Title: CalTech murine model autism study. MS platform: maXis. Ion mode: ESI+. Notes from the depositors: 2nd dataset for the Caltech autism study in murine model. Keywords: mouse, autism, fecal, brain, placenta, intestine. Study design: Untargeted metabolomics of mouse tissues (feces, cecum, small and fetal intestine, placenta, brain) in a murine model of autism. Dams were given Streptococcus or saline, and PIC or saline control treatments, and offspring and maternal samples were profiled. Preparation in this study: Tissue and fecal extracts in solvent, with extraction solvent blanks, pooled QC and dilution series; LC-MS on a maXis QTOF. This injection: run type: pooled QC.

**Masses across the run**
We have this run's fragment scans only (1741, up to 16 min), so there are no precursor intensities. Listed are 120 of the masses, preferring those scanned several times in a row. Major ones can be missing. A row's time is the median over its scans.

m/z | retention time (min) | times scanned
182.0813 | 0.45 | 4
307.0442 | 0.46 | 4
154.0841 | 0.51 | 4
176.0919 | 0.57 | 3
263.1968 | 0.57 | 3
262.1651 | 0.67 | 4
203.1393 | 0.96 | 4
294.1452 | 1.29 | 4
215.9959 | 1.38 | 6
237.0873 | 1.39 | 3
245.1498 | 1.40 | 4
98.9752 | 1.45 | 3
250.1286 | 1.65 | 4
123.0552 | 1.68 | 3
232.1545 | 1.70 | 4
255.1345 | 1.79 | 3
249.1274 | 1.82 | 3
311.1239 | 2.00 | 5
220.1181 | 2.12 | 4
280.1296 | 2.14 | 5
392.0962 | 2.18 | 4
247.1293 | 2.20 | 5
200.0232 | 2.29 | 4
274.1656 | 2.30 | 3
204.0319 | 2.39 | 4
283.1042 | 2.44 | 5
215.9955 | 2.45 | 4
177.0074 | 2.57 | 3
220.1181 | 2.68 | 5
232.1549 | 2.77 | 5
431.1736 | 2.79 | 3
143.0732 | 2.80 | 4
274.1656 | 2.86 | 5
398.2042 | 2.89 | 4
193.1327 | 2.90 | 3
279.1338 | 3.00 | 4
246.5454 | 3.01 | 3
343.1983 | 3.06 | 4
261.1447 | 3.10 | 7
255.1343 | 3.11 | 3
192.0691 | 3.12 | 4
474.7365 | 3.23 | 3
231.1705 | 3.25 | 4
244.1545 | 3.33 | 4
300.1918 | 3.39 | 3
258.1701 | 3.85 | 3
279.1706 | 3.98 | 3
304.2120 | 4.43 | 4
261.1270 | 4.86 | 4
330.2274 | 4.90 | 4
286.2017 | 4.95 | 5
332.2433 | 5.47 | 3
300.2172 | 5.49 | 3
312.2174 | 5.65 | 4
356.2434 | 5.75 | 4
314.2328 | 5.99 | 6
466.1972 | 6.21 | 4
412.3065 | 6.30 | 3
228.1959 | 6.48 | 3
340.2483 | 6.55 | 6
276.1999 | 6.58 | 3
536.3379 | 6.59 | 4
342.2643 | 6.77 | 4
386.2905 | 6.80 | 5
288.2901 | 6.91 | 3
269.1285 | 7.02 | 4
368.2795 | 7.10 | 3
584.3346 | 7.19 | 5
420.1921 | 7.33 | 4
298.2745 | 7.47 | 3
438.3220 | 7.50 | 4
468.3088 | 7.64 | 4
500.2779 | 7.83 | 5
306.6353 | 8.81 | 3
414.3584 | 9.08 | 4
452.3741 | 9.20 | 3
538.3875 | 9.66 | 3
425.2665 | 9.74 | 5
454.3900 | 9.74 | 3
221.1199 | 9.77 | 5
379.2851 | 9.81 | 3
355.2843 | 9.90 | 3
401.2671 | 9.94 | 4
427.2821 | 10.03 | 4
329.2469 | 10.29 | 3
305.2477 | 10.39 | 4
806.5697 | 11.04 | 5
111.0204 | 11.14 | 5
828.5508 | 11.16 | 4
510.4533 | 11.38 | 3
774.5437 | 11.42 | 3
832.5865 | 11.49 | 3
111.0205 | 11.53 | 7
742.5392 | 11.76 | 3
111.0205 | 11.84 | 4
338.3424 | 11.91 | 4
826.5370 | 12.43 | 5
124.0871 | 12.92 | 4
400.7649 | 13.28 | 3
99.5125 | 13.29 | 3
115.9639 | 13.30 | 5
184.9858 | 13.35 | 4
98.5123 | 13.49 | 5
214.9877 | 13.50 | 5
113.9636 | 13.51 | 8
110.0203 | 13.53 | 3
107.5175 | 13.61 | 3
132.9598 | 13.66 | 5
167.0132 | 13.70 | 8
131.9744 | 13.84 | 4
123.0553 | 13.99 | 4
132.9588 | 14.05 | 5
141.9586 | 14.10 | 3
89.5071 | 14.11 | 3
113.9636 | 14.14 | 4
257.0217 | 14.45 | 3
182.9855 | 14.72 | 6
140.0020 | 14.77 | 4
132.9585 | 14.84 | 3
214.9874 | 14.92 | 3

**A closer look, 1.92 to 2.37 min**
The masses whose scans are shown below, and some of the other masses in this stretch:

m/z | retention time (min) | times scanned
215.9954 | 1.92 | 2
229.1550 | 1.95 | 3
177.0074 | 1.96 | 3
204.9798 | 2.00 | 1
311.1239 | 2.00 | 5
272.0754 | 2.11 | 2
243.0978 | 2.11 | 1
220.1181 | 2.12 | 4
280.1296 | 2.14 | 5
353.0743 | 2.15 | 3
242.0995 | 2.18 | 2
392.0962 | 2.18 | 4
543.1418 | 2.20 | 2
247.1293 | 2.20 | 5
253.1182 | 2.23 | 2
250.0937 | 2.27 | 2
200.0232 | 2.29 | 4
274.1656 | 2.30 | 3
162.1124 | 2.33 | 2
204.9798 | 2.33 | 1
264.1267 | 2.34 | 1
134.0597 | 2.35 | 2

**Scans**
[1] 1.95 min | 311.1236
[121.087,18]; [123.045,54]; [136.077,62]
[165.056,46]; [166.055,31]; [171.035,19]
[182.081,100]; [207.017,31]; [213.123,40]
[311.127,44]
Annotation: [M+H]+ of C14H18N2O6; probably Glutamyltyrosine, NC(CCC(=O)NC(Cc1ccc(O)cc1)C(=O)O)C(=O)O or a near isomer. Estimated probability 0.74. Likely class: Carboxylic acids and derivatives.
Assigned peaks: 121.087 C5H13O3+; 123.045 C7H7O2+; 136.077 C8H10NO+; 182.081 C9H12NO3+; 207.017 C9H5NO5+•; 213.123 C10H17N2O3+; 311.127 precursor
Chance of each structure for C14H18N2O6 [M+H]+: 0.23 Glutamyltyrosine, NC(CCC(=O)NC(Cc1ccc(O)cc1)C(=O)O)C(=O)O; 0.06 alpha-Glutamyl-Tyrosine, NC(CCC(=O)O)C(=O)NC(Cc1ccc(O)cc1)C(=O)O; 0.71 not listed

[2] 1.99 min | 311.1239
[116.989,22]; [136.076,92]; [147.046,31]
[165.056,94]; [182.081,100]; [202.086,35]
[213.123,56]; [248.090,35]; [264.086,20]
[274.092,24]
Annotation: Precursor loses C5H7NO3 to 182.081. Small ions: 136.076 C8H10NO+. Possible markers: 136.076 (tyrosine immonium).

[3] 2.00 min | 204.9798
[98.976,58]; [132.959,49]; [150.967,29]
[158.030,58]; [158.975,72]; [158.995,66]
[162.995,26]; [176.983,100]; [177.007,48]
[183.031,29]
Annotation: Reads as inorganic or metal-containing ion. This scan alone may not settle the call. Estimated probability 0.78.

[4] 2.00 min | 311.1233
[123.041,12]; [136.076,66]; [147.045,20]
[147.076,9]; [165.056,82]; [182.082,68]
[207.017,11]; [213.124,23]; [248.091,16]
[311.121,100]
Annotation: Small ions: 136.076 C8H10NO+. Possible markers: 136.076 (tyrosine immonium).

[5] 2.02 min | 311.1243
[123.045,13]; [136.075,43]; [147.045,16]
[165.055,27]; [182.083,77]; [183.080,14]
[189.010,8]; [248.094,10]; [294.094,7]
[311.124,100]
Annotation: The ion is C14H19N2O6+.

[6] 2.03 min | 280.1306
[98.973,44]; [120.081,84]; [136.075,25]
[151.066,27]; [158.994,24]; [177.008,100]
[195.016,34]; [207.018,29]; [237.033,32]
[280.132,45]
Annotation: Small ions: 120.081 C8H10N+. Possible markers: 120.081 (phenylalanine immonium).

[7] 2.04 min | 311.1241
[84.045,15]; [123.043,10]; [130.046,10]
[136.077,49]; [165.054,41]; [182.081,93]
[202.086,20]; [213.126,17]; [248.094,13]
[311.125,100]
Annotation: [M+H]+ of C14H18N2O6; probably Glutamyltyrosine, NC(CCC(=O)NC(Cc1ccc(O)cc1)C(=O)O)C(=O)O or a near isomer.

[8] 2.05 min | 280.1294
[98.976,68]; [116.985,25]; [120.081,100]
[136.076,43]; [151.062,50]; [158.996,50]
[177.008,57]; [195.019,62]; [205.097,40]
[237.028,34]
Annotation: Precursor loses C2H5NO2 to 205.097. Small ions: 136.076 C8H10NO+, 120.081 C8H10N+. Possible markers: 136.076 (tyrosine immonium), 120.081 (phenylalanine immonium).

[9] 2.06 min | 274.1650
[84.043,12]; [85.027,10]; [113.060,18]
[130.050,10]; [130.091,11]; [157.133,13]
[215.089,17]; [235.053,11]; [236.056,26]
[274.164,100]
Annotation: Small ions: 130.050 C5H8NO3+, 113.060 C6H9O2+.

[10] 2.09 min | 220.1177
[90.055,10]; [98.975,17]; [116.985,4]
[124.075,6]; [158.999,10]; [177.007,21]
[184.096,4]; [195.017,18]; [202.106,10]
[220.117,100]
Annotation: The ion is C9H18NO5+.

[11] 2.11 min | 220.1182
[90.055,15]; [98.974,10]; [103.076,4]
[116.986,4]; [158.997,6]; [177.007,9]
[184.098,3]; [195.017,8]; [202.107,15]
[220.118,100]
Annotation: pantothenic acid, CC(C)(CO)C(O)C(=O)NCCC(=O)O or a close isomer (C9H17NO5, [M+H]+).

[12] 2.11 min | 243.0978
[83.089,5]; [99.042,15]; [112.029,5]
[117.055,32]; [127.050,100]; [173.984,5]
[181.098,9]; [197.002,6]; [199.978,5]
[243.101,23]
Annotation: C10H15N2O5+; most likely C10H14N2O5 as [M+H]+. No structure assigned. Estimated probability 0.90.
Assigned peaks: 117.055 C5H9O3+; 127.050 C5H7N2O2+; 181.098 C9H13N2O2+; 243.101 precursor
Chance of each structure for C10H14N2O5 [M+H]+: 0.26 Thymidine, Cc1cn(C2CC(O)C(CO)O2)c(=O)[nH]c1=O; 0.05 Cc1cn(C2OCC(O)C2CO)c(=O)nc1O; 0.03 Cc1cn(C2OCC(CO)C2O)c(=O)[nH]c1=O; 0.03 Cc1cn(C2COC(CO)C2O)c(=O)[nH]c1=O; 0.63 not listed

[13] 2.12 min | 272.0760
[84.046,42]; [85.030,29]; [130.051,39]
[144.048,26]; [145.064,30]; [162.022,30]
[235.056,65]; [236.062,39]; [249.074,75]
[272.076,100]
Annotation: The ion is C10H11N5NaO3+. This ion alone may not settle the call. Some main peaks are unassigned, so the spectrum may be mixed.

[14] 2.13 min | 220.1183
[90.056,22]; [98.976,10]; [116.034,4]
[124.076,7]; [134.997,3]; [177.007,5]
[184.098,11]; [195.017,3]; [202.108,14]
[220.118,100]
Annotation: [M+H]+ of C9H17NO5, probably pantothenic acid, CC(C)(CO)C(O)C(=O)NCCC(=O)O. Estimated probability 0.88. Likely class: Organooxygen compounds. This scan alone may not settle the call.
Assigned peaks: 90.056 C3H8NO2+; 116.034 C4H6NO3+; 124.076 C7H10NO+; 184.098 C9H14NO3+; 202.108 C9H16NO4+; 220.118 precursor
Chance of each structure for C9H17NO5 [M+H]+: 0.88 pantothenic acid, CC(C)(CO)C(O)C(=O)NCCC(=O)O; 0.12 not listed

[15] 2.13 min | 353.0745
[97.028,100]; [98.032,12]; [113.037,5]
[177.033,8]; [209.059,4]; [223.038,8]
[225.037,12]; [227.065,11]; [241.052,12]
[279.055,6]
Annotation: [M+NH4]+ of C11H14NO9P; best candidate, uncertain: nicotinate mononucleotide, O=C([O-])c1ccc[n+](C2OC(COP(=O)(O)O)C(O)C2O)c1. This scan alone may not settle the call. Estimated probability 0.53.
Assigned peaks: 97.028 C5H5O2+
Chance of each structure for C11H14NO9P [M+NH4]+: 0.53 nicotinate mononucleotide, O=C([O-])c1ccc[n+](C2OC(COP(=O)(O)O)C(O)C2O)c1; 0.47 not listed

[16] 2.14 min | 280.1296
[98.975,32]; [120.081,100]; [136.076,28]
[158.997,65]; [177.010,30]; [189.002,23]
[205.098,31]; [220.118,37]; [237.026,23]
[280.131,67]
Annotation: Precursor loses C2H5NO2 to 205.098. Small ions: 136.076 C8H10NO+, 120.081 C8H10N+. Possible markers: 136.076 (tyrosine immonium), 120.081 (phenylalanine immonium).

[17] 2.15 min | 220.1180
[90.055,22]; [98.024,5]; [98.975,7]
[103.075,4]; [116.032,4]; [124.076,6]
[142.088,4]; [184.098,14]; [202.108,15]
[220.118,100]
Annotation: [M+H]+ of C9H17NO5, probably pantothenic acid, CC(C)(CO)C(O)C(=O)NCCC(=O)O. Estimated probability 0.90. Likely class: Organooxygen compounds.
Assigned peaks: 90.055 C3H8NO2+; 98.024 C4H4NO2+; 103.075 C5H11O2+; 124.076 C7H10NO+; 184.098 C9H14NO3+; 202.108 C9H16NO4+; 220.118 precursor
Chance of each structure for C9H17NO5 [M+H]+: 0.90 pantothenic acid, CC(C)(CO)C(O)C(=O)NCCC(=O)O; 0.10 not listed

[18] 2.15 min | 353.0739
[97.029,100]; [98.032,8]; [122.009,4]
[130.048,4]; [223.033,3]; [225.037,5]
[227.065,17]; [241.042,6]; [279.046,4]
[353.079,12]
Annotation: [M+NH4]+ of C11H14NO9P; a weak lead is nicotinate mononucleotide, O=C([O-])c1ccc[n+](C2OC(COP(=O)(O)O)C(O)C2O)c1 or something close to it. This scan alone may not settle the call. Estimated probability 0.58.
Assigned peaks: 97.029 C5H5O2+; 122.009 C2H4NO5+; 353.079 precursor
Chance of each structure for C11H14NO9P [M+NH4]+: 0.31 nicotinate mononucleotide, O=C([O-])c1ccc[n+](C2OC(COP(=O)(O)O)C(O)C2O)c1; 0.69 not listed

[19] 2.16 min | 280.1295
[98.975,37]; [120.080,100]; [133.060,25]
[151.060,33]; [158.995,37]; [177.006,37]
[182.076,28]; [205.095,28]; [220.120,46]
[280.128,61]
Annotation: Small ions: 120.080 C8H10N+. Possible markers: 120.080 (phenylalanine immonium).

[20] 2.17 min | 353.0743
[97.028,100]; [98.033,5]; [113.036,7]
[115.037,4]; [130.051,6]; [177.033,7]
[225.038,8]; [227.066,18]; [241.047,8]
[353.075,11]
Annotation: [M+NH4]+ of C11H14NO9P; best candidate, uncertain: nicotinate mononucleotide, O=C([O-])c1ccc[n+](C2OC(COP(=O)(O)O)C(O)C2O)c1. This scan alone may not settle the call. Estimated probability 0.53.
Assigned peaks: 97.028 C5H5O2+; 113.036 C2H10O3P+; 227.066 C9H11N2O5+; 241.047 C7H14O7P+; 353.075 precursor
Chance of each structure for C11H14NO9P [M+NH4]+: 0.53 nicotinate mononucleotide, O=C([O-])c1ccc[n+](C2OC(COP(=O)(O)O)C(O)C2O)c1; 0.47 not listed

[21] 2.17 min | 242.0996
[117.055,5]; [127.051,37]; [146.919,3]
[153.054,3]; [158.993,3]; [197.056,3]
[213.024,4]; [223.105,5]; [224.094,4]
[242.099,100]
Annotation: Elutes with scan 11, and together they fit one molecule, C9H17NO5, as [M+H]+ there and [M+Na]+ here. Without that clue: Small ions: 117.055 C5H9O3+.

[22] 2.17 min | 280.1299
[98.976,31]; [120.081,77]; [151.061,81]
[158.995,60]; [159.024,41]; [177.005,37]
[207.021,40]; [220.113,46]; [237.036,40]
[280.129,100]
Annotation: Small ions: 120.081 C8H10N+. Possible markers: 120.081 (phenylalanine immonium).

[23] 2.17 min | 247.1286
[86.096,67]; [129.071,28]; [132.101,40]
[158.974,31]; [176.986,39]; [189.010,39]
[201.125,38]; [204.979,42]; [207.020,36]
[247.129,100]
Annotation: Small ions: 129.071 C10H9+, 86.096 C5H12N+. Possible markers: 86.096 (leucine or isoleucine immonium).

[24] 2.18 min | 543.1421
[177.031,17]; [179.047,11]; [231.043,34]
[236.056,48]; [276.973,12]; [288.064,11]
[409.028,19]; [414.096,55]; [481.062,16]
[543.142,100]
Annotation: Unassigned.

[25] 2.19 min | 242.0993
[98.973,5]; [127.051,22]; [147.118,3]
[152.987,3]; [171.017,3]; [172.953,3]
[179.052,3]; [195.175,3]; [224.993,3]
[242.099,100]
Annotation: Appears at about the same time as scan 11, and the two masses fit one molecule, C9H17NO5, as [M+H]+ there and [M+Na]+ here. So this ion is probably C9H17NNaO5+.

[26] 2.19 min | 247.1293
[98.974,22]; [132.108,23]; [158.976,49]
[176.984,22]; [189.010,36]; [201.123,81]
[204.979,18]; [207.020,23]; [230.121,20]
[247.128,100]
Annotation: Precursor loses CH2O2 to 201.123.

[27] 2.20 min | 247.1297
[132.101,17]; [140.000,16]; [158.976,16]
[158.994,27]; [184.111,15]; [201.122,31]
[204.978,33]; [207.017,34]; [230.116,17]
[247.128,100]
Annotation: Not annotated.

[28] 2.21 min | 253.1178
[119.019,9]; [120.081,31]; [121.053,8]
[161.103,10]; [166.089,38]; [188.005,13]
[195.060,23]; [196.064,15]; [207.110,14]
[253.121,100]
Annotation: Small ions: 120.081 C8H10N+. Possible markers: 120.081 (phenylalanine immonium).

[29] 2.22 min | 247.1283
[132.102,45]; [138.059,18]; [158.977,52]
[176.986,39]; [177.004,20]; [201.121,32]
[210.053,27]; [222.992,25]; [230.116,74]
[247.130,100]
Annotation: Small ions: 132.102 C6H14NO2+.

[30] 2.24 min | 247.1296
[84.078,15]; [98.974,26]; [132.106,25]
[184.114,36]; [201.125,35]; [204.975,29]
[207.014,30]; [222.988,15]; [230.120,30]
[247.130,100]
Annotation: Precursor loses CH2O2 to 201.125.

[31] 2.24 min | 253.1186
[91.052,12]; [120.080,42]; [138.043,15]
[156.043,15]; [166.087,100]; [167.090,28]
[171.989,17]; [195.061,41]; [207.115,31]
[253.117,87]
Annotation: C12H17N2O4+; most likely C12H16N2O4 as [M+H]+. No structure assigned.

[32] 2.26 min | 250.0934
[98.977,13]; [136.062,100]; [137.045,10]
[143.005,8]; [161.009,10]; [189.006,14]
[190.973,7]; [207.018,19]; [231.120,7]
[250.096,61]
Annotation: Unknown.

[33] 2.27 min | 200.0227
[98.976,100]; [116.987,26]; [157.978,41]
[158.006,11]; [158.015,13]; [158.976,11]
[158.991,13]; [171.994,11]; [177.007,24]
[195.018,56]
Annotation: Probably not a sample metabolite as such: calcium adduct ion, CaC6H10NO4+. This scan alone may not settle the call. Estimated probability 0.95.

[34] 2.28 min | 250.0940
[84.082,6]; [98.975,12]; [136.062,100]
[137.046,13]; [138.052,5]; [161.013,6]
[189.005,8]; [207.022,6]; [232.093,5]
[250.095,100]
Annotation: C10H12N5O3+; most likely C10H11N5O3 as [M+H]+. No structure assigned. Estimated probability 0.84.
Assigned peaks: 136.062 C5H6N5+; 137.046 C5H5N4O+; 250.095 precursor

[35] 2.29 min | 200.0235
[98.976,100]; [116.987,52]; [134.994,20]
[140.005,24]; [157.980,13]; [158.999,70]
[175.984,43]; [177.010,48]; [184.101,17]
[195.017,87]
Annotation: Probably not a sample metabolite as such: calcium adduct ion, CaC6H10NO4+. Estimated probability 0.97.

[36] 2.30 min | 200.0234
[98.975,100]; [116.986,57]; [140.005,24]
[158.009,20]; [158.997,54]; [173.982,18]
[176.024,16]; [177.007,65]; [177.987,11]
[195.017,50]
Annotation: Probably not a sample metabolite as such: calcium adduct ion, CaC6H10NO4+. Estimated probability 0.97.

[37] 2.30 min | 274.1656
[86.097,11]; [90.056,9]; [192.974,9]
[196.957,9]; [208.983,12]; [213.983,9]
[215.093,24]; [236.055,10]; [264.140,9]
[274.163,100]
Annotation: Precursor loses C3H9N to 215.093. Small ions: 86.097 C5H12N+. Possible markers: 86.097 (leucine or isoleucine immonium).

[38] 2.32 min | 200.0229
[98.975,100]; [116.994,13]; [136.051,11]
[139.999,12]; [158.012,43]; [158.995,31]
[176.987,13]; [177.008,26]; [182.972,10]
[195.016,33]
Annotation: Probably not a sample metabolite as such: calcium adduct ion, CaC6H10NO4+. This scan alone may not settle the call. Estimated probability 0.95.

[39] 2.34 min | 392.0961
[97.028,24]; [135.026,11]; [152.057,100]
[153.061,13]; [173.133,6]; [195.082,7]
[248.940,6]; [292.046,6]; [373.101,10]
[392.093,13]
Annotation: Small ions: 173.133 C13H17+, 97.028 C5H5O2+.

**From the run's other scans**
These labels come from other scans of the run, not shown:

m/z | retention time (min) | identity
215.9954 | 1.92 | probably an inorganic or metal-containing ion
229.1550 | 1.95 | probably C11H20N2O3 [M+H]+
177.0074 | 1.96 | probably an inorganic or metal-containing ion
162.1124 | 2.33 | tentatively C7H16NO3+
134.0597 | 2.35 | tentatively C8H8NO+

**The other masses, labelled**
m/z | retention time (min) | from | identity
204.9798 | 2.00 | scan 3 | probably an inorganic or metal-containing ion
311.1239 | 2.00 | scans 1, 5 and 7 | likely Glutamyltyrosine or an isomer, C14H18N2O6 [M+H]+
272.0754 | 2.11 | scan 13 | probably C10H11N5NaO3+ (the spectrum may be mixed)
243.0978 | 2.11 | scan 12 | probably C10H14N2O5 [M+H]+
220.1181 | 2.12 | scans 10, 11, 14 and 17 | likely pantothenic acid or an isomer, C9H17NO5 [M+H]+
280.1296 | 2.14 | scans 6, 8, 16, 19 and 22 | no label
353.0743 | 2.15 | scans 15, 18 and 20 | tentatively nicotinate mononucleotide, C11H14NO9P [M+NH4]+
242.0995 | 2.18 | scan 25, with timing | probably [M+Na]+ of the molecule that gives 220.1181 (likely pantothenic acid or an isomer)
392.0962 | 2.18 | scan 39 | no label
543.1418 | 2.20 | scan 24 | no label
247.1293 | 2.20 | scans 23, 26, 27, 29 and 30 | no label
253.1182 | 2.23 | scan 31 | probably C12H16N2O4 [M+H]+
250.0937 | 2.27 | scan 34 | probably C10H11N5O3 [M+H]+
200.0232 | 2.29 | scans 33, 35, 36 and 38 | probably a calcium adduct ion
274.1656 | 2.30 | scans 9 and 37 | no label
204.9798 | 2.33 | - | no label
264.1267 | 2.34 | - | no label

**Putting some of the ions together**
- At 2.12 min, 2 masses probably come from one molecule, likely pantothenic acid or an isomer (C9H17NO5): 220.1181 [M+H]+ and 242.0995 [M+Na]+.